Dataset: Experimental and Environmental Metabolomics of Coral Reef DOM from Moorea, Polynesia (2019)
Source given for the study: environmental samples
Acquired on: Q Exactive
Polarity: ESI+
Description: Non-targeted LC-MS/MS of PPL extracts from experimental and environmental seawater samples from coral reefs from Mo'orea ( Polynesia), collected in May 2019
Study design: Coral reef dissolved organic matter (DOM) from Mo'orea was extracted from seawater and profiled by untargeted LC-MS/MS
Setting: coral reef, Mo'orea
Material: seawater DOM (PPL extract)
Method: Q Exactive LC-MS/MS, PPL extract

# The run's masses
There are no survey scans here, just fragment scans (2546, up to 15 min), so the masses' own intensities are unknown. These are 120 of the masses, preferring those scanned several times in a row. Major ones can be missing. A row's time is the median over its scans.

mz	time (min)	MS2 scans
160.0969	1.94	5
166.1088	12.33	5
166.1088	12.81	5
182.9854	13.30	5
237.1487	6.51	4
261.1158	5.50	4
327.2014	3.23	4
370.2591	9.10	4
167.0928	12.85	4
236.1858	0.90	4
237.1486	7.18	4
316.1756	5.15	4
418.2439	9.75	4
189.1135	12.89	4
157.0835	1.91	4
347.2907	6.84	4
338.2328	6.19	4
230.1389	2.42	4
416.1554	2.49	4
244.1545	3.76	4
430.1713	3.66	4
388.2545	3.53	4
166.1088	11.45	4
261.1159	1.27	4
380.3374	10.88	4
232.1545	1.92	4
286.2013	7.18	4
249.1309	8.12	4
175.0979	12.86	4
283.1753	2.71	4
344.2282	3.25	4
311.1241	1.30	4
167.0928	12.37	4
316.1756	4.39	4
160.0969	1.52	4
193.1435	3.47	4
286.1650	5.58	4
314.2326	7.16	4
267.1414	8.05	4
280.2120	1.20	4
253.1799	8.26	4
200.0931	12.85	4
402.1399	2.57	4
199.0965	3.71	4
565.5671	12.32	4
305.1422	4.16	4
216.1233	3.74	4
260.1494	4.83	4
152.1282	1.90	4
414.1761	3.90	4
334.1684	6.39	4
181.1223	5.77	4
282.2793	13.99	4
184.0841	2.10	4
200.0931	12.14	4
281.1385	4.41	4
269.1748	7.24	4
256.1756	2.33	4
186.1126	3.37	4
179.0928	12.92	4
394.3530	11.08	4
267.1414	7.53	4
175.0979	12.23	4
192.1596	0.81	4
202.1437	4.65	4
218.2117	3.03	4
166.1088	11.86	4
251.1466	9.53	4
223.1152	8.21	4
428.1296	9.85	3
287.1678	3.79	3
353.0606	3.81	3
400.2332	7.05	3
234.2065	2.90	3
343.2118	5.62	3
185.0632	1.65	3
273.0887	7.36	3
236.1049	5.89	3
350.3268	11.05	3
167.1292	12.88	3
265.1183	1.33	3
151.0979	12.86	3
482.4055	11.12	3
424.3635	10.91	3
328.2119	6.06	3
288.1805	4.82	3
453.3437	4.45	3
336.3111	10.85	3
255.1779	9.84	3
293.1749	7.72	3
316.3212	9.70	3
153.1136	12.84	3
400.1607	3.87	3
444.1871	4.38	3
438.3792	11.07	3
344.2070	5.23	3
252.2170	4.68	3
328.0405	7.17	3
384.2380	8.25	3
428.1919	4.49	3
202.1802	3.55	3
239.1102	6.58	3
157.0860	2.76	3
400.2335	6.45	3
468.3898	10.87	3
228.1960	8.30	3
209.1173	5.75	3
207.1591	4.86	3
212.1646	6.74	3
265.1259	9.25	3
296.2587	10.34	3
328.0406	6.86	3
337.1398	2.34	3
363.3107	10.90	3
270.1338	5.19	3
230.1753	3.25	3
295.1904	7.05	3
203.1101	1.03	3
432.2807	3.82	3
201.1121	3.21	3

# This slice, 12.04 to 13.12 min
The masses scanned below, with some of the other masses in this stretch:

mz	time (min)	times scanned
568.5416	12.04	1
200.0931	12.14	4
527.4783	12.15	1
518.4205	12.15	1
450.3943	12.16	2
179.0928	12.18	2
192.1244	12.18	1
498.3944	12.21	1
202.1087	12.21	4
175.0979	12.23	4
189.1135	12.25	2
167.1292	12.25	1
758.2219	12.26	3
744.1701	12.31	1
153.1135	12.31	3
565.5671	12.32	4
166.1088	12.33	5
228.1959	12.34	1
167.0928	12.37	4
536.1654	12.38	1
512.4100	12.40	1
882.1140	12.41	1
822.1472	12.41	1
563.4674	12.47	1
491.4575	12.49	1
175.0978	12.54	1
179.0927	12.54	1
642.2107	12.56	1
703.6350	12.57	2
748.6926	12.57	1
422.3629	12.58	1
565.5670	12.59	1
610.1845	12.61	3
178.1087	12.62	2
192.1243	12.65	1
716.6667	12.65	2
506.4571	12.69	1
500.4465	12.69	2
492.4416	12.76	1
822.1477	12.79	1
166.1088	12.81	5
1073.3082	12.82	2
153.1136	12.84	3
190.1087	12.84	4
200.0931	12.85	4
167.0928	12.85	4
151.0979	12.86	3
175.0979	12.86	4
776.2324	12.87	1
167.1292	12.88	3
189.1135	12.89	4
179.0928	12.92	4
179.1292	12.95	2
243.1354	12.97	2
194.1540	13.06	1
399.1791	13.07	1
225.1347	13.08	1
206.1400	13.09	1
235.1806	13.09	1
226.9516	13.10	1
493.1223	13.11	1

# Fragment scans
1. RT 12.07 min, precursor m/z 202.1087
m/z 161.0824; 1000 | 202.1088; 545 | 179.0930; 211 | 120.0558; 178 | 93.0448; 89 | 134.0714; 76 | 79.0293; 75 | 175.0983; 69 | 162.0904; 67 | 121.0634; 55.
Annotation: The ion is C10H12N5+. Estimated probability 0.99.
Fragment ions: 79.0293 = C4H3N2+; 93.0448 = C5H5N2+; 120.0558 = C6H6N3+ (loss of C4H6N2); 134.0714 = C7H8N3+ (loss of C3H4N2); 161.0824 = C8H9N4+ (loss of C2H3N); 175.0983 = C9H11N4+ (loss of HCN); 202.1088 = C10H12N5+ precursor

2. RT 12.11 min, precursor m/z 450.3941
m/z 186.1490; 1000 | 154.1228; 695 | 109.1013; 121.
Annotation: The ion is C28H52NO3+. Estimated probability 1.00. Likely class: Fatty Acyls.
Fragment ions: 109.1013 = C8H13+; 154.1228 = C9H16NO+; 186.1490 = C10H20NO2+

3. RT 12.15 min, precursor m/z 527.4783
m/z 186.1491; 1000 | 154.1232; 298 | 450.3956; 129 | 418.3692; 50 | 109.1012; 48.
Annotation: Best ion formula, uncertain: C31H63N2O4+. Estimated probability 0.51.
Fragment ions: 109.1012 = C8H13+; 154.1232 = C9H16NO+; 186.1491 = C10H20NO2+; 450.3956 = C28H52NO3+

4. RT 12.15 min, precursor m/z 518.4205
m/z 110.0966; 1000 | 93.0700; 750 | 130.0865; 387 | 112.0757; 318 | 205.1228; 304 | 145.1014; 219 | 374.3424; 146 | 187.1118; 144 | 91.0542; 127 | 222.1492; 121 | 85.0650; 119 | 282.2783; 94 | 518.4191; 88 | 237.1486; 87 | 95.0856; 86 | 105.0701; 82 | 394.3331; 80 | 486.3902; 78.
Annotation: The ion is C32H56NO4+. Estimated probability 0.97.
Fragment ions: 85.0650 = C5H9O+; 91.0542 = C7H7+; 93.0700 = C7H9+; 95.0856 = C7H11+; 105.0701 = C8H9+; 110.0966 = C7H12N+; 112.0757 = C6H10NO+; 130.0865 = C6H12NO2+; 145.1014 = C11H13+; 187.1118 = C13H15O+; 205.1228 = C13H17O2+; 222.1492 = C13H20NO2+; 237.1486 = C14H21O3+; 374.3424 = C25H44NO+; 394.3331 = C24H44NO3+; 518.4191 = C32H56NO4+ precursor

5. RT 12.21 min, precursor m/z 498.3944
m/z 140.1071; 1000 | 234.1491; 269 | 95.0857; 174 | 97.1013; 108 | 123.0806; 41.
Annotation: The ion is C32H52NO3+. Estimated probability 0.97.
Fragment ions: 95.0857 = C7H11+; 97.1013 = C7H13+; 140.1071 = C8H14NO+; 234.1491 = C14H20NO2+

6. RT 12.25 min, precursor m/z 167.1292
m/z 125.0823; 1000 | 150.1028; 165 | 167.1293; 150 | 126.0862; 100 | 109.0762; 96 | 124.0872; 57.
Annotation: Likely formula C8H14N4 ([M+H]+, ion C8H15N4+). Estimated probability 0.89.
Fragment ions: 109.0762 = C6H9N2+ (loss of C2H6N2); 124.0872 = C6H10N3+ (loss of C2H5N); 125.0823 = C5H9N4+ (loss of C3H6); 150.1028 = C8H12N3+ (loss of NH3); 167.1293 = C8H15N4+ precursor

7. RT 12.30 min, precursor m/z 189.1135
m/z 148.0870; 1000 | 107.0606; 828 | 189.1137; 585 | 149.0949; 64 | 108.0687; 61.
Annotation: The ion is C10H13N4+. Estimated probability 0.99.
Fragment ions: 107.0606 = C6H7N2+ (loss of C4H6N2); 148.0870 = C8H10N3+ (loss of C2H3N); 189.1137 = C10H13N4+ precursor

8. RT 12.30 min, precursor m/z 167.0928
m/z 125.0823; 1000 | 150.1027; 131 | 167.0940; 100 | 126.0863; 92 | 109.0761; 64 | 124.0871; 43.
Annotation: Likely formula C7H10N4O ([M+H]+, ion C7H11N4O+). Estimated probability 0.94. Likely class: Organonitrogen compounds.
Fragment ions: 109.0761 = C6H9N2+ (loss of CH2N2O); 124.0871 = C6H10N3+ (loss of HNCO); 125.0823 = C5H9N4+ (loss of C2H2O); 167.0940 = C7H11N4O+ precursor
Structure candidates for C7H10N4O [M+H]+, most likely first: CC(=O)Nc1nc(C)nc(C)n1 (in silico) (0.06); CC(=O)Nc1nnc(C)c(C)n1 (in silico) (0.05); N-[6-(methylamino)pyrimidin-4-yl]acetamide, CNc1cc(NC(C)=O)ncn1 (0.04); other (0.85)

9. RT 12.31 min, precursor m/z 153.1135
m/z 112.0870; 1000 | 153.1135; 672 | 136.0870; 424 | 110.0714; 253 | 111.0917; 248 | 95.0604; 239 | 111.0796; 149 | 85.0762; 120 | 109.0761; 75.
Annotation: The ion is C7H13N4+. Estimated probability 1.00.
Fragment ions: 85.0762 = C4H9N2+ (loss of C3H4N2); 95.0604 = C5H7N2+ (loss of C2H6N2); 109.0761 = C6H9N2+ (loss of CH4N2); 110.0714 = C5H8N3+ (loss of C2H5N); 111.0917 = C6H11N2+ (loss of CH2N2); 112.0870 = C5H10N3+ (loss of C2H3N); 136.0870 = C7H10N3+ (loss of NH3); 153.1135 = C7H13N4+ precursor

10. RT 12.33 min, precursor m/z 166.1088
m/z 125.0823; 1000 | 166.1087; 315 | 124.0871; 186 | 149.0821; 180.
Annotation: The ion is C7H12N5+. Estimated probability 1.00.
Fragment ions: 124.0871 = C6H10N3+ (loss of CH2N2); 125.0823 = C5H9N4+ (loss of C2H3N); 149.0821 = C7H9N4+ (loss of NH3); 166.1087 = C7H12N5+ precursor

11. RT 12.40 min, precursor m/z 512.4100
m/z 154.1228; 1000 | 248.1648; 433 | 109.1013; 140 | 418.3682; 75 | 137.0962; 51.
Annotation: The ion is C33H54NO3+. Estimated probability 0.99.
Fragment ions: 109.1013 = C8H13+; 137.0962 = C9H13O+; 154.1228 = C9H16NO+; 248.1648 = C15H22NO2+; 418.3682 = C27H48NO2+ (loss of C6H6O)

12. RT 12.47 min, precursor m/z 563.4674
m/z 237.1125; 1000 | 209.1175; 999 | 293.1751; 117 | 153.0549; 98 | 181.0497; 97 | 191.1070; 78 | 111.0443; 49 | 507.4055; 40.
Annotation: The ion is C35H63O5+. Estimated probability 0.98.
Fragment ions: 111.0443 = C6H7O2+; 153.0549 = C8H9O3+; 181.0497 = C9H9O4+; 191.1070 = C12H15O2+; 209.1175 = C12H17O3+; 237.1125 = C13H17O4+; 293.1751 = C17H25O4+; 507.4055 = C31H55O5+ (loss of C4H8)

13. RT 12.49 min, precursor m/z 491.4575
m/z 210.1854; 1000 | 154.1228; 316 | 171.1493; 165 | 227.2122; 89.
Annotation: The ion is C31H59N2O2+. Estimated probability 0.94.
Fragment ions: 154.1228 = C9H16NO+; 171.1493 = C9H19N2O+; 210.1854 = C13H24NO+; 227.2122 = C13H27N2O+

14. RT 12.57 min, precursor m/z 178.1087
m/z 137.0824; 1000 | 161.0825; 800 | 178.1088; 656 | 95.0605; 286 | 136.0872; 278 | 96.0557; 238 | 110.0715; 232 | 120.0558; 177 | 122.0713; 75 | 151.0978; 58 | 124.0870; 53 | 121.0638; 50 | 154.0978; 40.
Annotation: The ion is C8H12N5+. Estimated probability 1.00.
Fragment ions: 95.0605 = C5H7N2+ (loss of C3H5N3); 96.0557 = C4H6N3+ (loss of C4H6N2); 110.0715 = C5H8N3+ (loss of C3H4N2); 120.0558 = C6H6N3+ (loss of C2H6N2); 122.0713 = C6H8N3+ (loss of C2H4N2); 124.0870 = C6H10N3+ (loss of C2H2N2); 136.0872 = C7H10N3+ (loss of CH2N2); 137.0824 = C6H9N4+ (loss of C2H3N); 151.0978 = C7H11N4+ (loss of HCN); 161.0825 = C8H9N4+ (loss of NH3); 178.1088 = C8H12N5+ precursor

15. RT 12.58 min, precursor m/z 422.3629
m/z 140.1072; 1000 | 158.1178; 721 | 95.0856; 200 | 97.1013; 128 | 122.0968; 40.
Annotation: Likely formula C26H47NO3 ([M+H]+, ion C26H48NO3+). Estimated probability 0.81.
Fragment ions: 95.0856 = C7H11+; 97.1013 = C7H13+; 122.0968 = C8H12N+; 140.1072 = C8H14NO+; 158.1178 = C8H16NO2+

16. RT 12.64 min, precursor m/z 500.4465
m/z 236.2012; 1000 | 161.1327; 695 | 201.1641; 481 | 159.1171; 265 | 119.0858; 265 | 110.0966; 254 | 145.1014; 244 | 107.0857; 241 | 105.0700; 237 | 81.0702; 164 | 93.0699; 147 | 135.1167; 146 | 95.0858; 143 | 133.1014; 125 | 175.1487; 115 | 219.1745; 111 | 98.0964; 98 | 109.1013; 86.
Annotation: The ion is C33H58NO2+. Estimated probability 0.91.
Fragment ions: 81.0702 = C6H9+; 93.0699 = C7H9+; 95.0858 = C7H11+; 98.0964 = C6H12N+; 105.0700 = C8H9+; 107.0857 = C8H11+; 109.1013 = C8H13+; 110.0966 = C7H12N+; 119.0858 = C9H11+; 133.1014 = C10H13+; 135.1167 = C10H15+; 145.1014 = C11H13+; 159.1171 = C12H15+; 161.1327 = C12H17+; 175.1487 = C13H19+; 201.1641 = C15H21+; 219.1745 = C15H23O+; 236.2012 = C15H26NO+

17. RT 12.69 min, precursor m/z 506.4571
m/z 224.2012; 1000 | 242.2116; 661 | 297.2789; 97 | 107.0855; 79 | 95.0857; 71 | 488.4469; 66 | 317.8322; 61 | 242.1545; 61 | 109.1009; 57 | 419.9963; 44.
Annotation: Likely formula C32H59NO3 ([M+H]+, ion C32H60NO3+). Estimated probability 0.86.
Fragment ions: 95.0857 = C7H11+; 107.0855 = C8H11+; 109.1009 = C8H13+; 224.2012 = C14H26NO+; 242.2116 = C14H28NO2+; 297.2789 = C19H37O2+; 488.4469 = C32H58NO2+ (loss of H2O)

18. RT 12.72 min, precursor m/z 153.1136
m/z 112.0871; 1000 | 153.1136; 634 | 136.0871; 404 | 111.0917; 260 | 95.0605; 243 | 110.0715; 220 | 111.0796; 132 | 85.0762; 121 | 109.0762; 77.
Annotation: The ion is C7H13N4+. Estimated probability 1.00.
Fragment ions: 85.0762 = C4H9N2+ (loss of C3H4N2); 95.0605 = C5H7N2+ (loss of C2H6N2); 109.0762 = C6H9N2+ (loss of CH4N2); 110.0715 = C5H8N3+ (loss of C2H5N); 111.0917 = C6H11N2+ (loss of CH2N2); 112.0871 = C5H10N3+ (loss of C2H3N); 136.0871 = C7H10N3+ (loss of NH3); 153.1136 = C7H13N4+ precursor

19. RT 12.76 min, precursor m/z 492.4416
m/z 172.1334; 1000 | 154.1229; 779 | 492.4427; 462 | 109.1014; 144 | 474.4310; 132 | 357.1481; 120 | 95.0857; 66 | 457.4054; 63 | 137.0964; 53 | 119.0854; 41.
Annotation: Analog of FA 22:1 amide of gamma-aminobutyric acid; mass difference +68.0626, +C5H8. So [M+H]+ of C31H57NO3. Treat the relationship as a lead only.
Fragment ions: 95.0857 = C7H11+; 109.1014 = C8H13+; 154.1229 = C9H16NO+; 172.1334 = C9H18NO2+; 492.4427 = C31H58NO3+ precursor

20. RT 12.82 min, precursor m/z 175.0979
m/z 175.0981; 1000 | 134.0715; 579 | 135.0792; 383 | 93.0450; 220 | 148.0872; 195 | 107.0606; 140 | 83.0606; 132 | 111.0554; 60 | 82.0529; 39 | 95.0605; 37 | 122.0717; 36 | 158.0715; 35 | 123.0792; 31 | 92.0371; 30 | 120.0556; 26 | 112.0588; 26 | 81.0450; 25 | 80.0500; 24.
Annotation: The ion is C9H11N4+. Estimated probability 0.97.
Fragment ions: 80.0500 = C5H6N+ (loss of C4H5N3); 81.0450 = C4H5N2+ (loss of C5H6N2); 83.0606 = C4H7N2+ (loss of C5H4N2); 93.0450 = C5H5N2+ (loss of C4H6N2); 95.0605 = C5H7N2+ (loss of C4H4N2); 107.0606 = C6H7N2+ (loss of C3H4N2); 120.0556 = C6H6N3+ (loss of C3H5N); 122.0717 = C6H8N3+ (loss of C3H3N); 134.0715 = C7H8N3+ (loss of C2H3N); 135.0792 = C7H9N3+•; 148.0872 = C8H10N3+ (loss of HCN); 158.0715 = C9H8N3+ (loss of NH3); 175.0981 = C9H11N4+ precursor

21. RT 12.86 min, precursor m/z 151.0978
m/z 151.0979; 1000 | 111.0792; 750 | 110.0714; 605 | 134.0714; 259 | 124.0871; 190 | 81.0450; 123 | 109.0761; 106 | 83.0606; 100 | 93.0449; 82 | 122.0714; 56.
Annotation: The ion is C7H11N4+. Estimated probability 0.99.
Fragment ions: 81.0450 = C4H5N2+ (loss of C3H6N2); 83.0606 = C4H7N2+ (loss of C3H4N2); 93.0449 = C5H5N2+ (loss of C2H6N2); 109.0761 = C6H9N2+ (loss of CH2N2); 110.0714 = C5H8N3+ (loss of C2H3N); 122.0714 = C6H8N3+ (loss of CH3N); 124.0871 = C6H10N3+ (loss of HCN); 134.0714 = C7H8N3+ (loss of NH3); 151.0979 = C7H11N4+ precursor

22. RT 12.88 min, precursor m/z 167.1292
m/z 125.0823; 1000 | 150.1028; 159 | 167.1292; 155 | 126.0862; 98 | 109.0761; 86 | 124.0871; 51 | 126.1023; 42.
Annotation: Likely formula C8H14N4 ([M+H]+, ion C8H15N4+). Estimated probability 0.89.
Fragment ions: 109.0761 = C6H9N2+ (loss of C2H6N2); 124.0871 = C6H10N3+ (loss of C2H5N); 125.0823 = C5H9N4+ (loss of C3H6); 126.1023 = C6H12N3+ (loss of C2H3N); 150.1028 = C8H12N3+ (loss of NH3); 167.1292 = C8H15N4+ precursor

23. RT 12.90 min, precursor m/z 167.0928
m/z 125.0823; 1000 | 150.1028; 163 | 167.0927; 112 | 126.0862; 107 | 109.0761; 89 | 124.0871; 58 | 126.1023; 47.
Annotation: Likely formula C7H10N4O ([M+H]+, ion C7H11N4O+). Estimated probability 0.94. Likely class: Organonitrogen compounds.
Fragment ions: 109.0761 = C6H9N2+ (loss of CH2N2O); 124.0871 = C6H10N3+ (loss of HNCO); 125.0823 = C5H9N4+ (loss of C2H2O); 167.0927 = C7H11N4O+ precursor
Structure candidates for C7H10N4O [M+H]+, most likely first: CC(=O)Nc1nc(C)nc(C)n1 (in silico) (0.06); CC(=O)Nc1nnc(C)c(C)n1 (in silico) (0.05); N-[6-(methylamino)pyrimidin-4-yl]acetamide, CNc1cc(NC(C)=O)ncn1 (0.04); other (0.85)

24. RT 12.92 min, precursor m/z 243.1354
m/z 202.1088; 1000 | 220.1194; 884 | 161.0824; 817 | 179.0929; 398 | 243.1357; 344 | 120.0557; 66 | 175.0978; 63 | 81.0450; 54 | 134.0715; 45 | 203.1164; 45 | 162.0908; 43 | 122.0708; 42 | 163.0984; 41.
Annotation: The ion is C12H15N6+. Another ion of the same compound would help confirm this. Estimated probability 0.97.
Fragment ions: 81.0450 = C4H5N2+; 120.0557 = C6H6N3+; 122.0708 = C6H8N3+; 134.0715 = C7H8N3+; 161.0824 = C8H9N4+ (loss of C4H6N2); 163.0984 = C8H11N4+ (loss of C4H4N2); 175.0978 = C9H11N4+ (loss of C3H4N2); 202.1088 = C10H12N5+ (loss of C2H3N); 243.1357 = C12H15N6+ precursor

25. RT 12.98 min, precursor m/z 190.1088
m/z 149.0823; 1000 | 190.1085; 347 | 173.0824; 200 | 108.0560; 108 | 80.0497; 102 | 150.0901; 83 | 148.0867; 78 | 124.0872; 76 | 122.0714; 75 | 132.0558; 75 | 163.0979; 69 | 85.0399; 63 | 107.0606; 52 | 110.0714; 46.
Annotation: The ion is C9H12N5+. Estimated probability 0.99.
Fragment ions: 80.0497 = C5H6N+; 107.0606 = C6H7N2+ (loss of C3H5N3); 108.0560 = C5H6N3+ (loss of C4H6N2); 110.0714 = C5H8N3+ (loss of C4H4N2); 122.0714 = C6H8N3+ (loss of C3H4N2); 124.0872 = C6H10N3+ (loss of C3H2N2); 132.0558 = C7H6N3+ (loss of C2H6N2); 148.0867 = C8H10N3+ (loss of CH2N2); 149.0823 = C7H9N4+ (loss of C2H3N); 163.0979 = C8H11N4+ (loss of HCN); 173.0824 = C9H9N4+ (loss of NH3); 190.1085 = C9H12N5+ precursor

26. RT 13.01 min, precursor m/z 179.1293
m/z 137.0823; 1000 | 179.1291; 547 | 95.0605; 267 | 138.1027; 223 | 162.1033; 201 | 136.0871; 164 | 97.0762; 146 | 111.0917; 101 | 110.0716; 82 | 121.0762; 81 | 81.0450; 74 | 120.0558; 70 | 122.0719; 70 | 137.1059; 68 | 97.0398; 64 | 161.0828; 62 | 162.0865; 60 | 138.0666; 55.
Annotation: The ion is C9H15N4+. Estimated probability 0.99.
Fragment ions: 81.0450 = C4H5N2+ (loss of C5H10N2); 95.0605 = C5H7N2+ (loss of C4H8N2); 97.0762 = C5H9N2+ (loss of C4H6N2); 110.0716 = C5H8N3+ (loss of C4H7N); 111.0917 = C6H11N2+ (loss of C3H4N2); 120.0558 = C6H6N3+ (loss of C3H9N); 121.0762 = C7H9N2+ (loss of C2H6N2); 122.0719 = C6H8N3+ (loss of C3H7N); 136.0871 = C7H10N3+ (loss of C2H5N); 137.0823 = C6H9N4+ (loss of C3H6); 138.1027 = C7H12N3+ (loss of C2H3N); 162.1033 = C9H12N3+ (loss of NH3); 179.1291 = C9H15N4+ precursor

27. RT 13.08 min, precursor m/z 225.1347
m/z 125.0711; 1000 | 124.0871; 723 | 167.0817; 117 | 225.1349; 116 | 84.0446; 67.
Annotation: The ion is C10H17N4O2+. Another ion of the same compound would help confirm this. Estimated probability 0.94.
Fragment ions: 84.0446 = C4H6NO+; 124.0871 = C6H10N3+; 125.0711 = C6H9N2O+; 167.0817 = C8H11N2O2+ (loss of C2H6N2); 225.1349 = C10H17N4O2+ precursor

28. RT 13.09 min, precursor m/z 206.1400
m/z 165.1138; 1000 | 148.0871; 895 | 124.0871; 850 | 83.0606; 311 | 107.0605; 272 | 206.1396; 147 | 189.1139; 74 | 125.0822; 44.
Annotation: The ion is C10H16N5+. Estimated probability 1.00.
Fragment ions: 83.0606 = C4H7N2+; 107.0605 = C6H7N2+ (loss of C4H9N3); 124.0871 = C6H10N3+ (loss of C4H6N2); 125.0822 = C5H9N4+ (loss of C5H7N); 148.0871 = C8H10N3+ (loss of C2H6N2); 165.1138 = C8H13N4+ (loss of C2H3N); 189.1139 = C10H13N4+ (loss of NH3); 206.1396 = C10H16N5+ precursor

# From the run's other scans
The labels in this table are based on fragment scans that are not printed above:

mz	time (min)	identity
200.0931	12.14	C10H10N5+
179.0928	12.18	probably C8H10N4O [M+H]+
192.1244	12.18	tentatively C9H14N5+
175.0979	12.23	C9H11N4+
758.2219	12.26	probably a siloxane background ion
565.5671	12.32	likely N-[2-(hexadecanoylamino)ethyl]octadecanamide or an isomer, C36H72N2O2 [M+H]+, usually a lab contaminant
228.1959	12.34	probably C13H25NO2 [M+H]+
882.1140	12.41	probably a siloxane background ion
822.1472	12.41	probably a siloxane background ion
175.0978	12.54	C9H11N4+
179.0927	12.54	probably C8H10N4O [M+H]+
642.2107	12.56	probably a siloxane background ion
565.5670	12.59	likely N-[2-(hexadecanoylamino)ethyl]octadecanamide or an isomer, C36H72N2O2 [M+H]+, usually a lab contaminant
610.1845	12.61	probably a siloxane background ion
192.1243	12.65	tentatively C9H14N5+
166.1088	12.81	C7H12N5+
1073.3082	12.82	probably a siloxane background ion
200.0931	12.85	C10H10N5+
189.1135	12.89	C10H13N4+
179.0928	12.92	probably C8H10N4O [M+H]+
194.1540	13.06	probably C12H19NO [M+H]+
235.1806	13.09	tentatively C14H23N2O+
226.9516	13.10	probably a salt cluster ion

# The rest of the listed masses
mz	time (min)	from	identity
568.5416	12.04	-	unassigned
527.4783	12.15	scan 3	tentatively C31H63N2O4+
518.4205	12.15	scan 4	C32H56NO4+
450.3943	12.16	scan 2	C28H52NO3+
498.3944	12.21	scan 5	C32H52NO3+
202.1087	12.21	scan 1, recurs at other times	C10H12N5+ (perhaps background, or a peak's tail)
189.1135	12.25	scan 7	C10H13N4+
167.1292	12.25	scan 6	probably C8H14N4 [M+H]+
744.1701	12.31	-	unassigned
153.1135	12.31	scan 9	C7H13N4+
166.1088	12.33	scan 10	C7H12N5+
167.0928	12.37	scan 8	probably C7H10N4O [M+H]+
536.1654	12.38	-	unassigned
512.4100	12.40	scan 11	C33H54NO3+
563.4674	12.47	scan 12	C35H63O5+
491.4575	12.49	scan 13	C31H59N2O2+
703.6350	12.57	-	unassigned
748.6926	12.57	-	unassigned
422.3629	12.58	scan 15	probably C26H47NO3 [M+H]+
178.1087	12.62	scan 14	C8H12N5+
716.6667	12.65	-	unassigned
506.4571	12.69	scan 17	probably C32H59NO3 [M+H]+
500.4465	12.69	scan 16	C33H58NO2+
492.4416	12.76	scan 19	probably C31H57NO3 [M+H]+
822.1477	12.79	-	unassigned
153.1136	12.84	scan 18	C7H13N4+
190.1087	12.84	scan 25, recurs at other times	C9H12N5+ (perhaps background, or a peak's tail)
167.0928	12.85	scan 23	probably C7H10N4O [M+H]+
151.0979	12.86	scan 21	C7H11N4+
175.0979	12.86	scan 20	C9H11N4+
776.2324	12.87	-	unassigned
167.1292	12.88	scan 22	probably C8H14N4 [M+H]+
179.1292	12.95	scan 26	C9H15N4+
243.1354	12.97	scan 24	probably C12H15N6+
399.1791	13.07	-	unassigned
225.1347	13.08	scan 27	probably C10H17N4O2+
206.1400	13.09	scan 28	C10H16N5+
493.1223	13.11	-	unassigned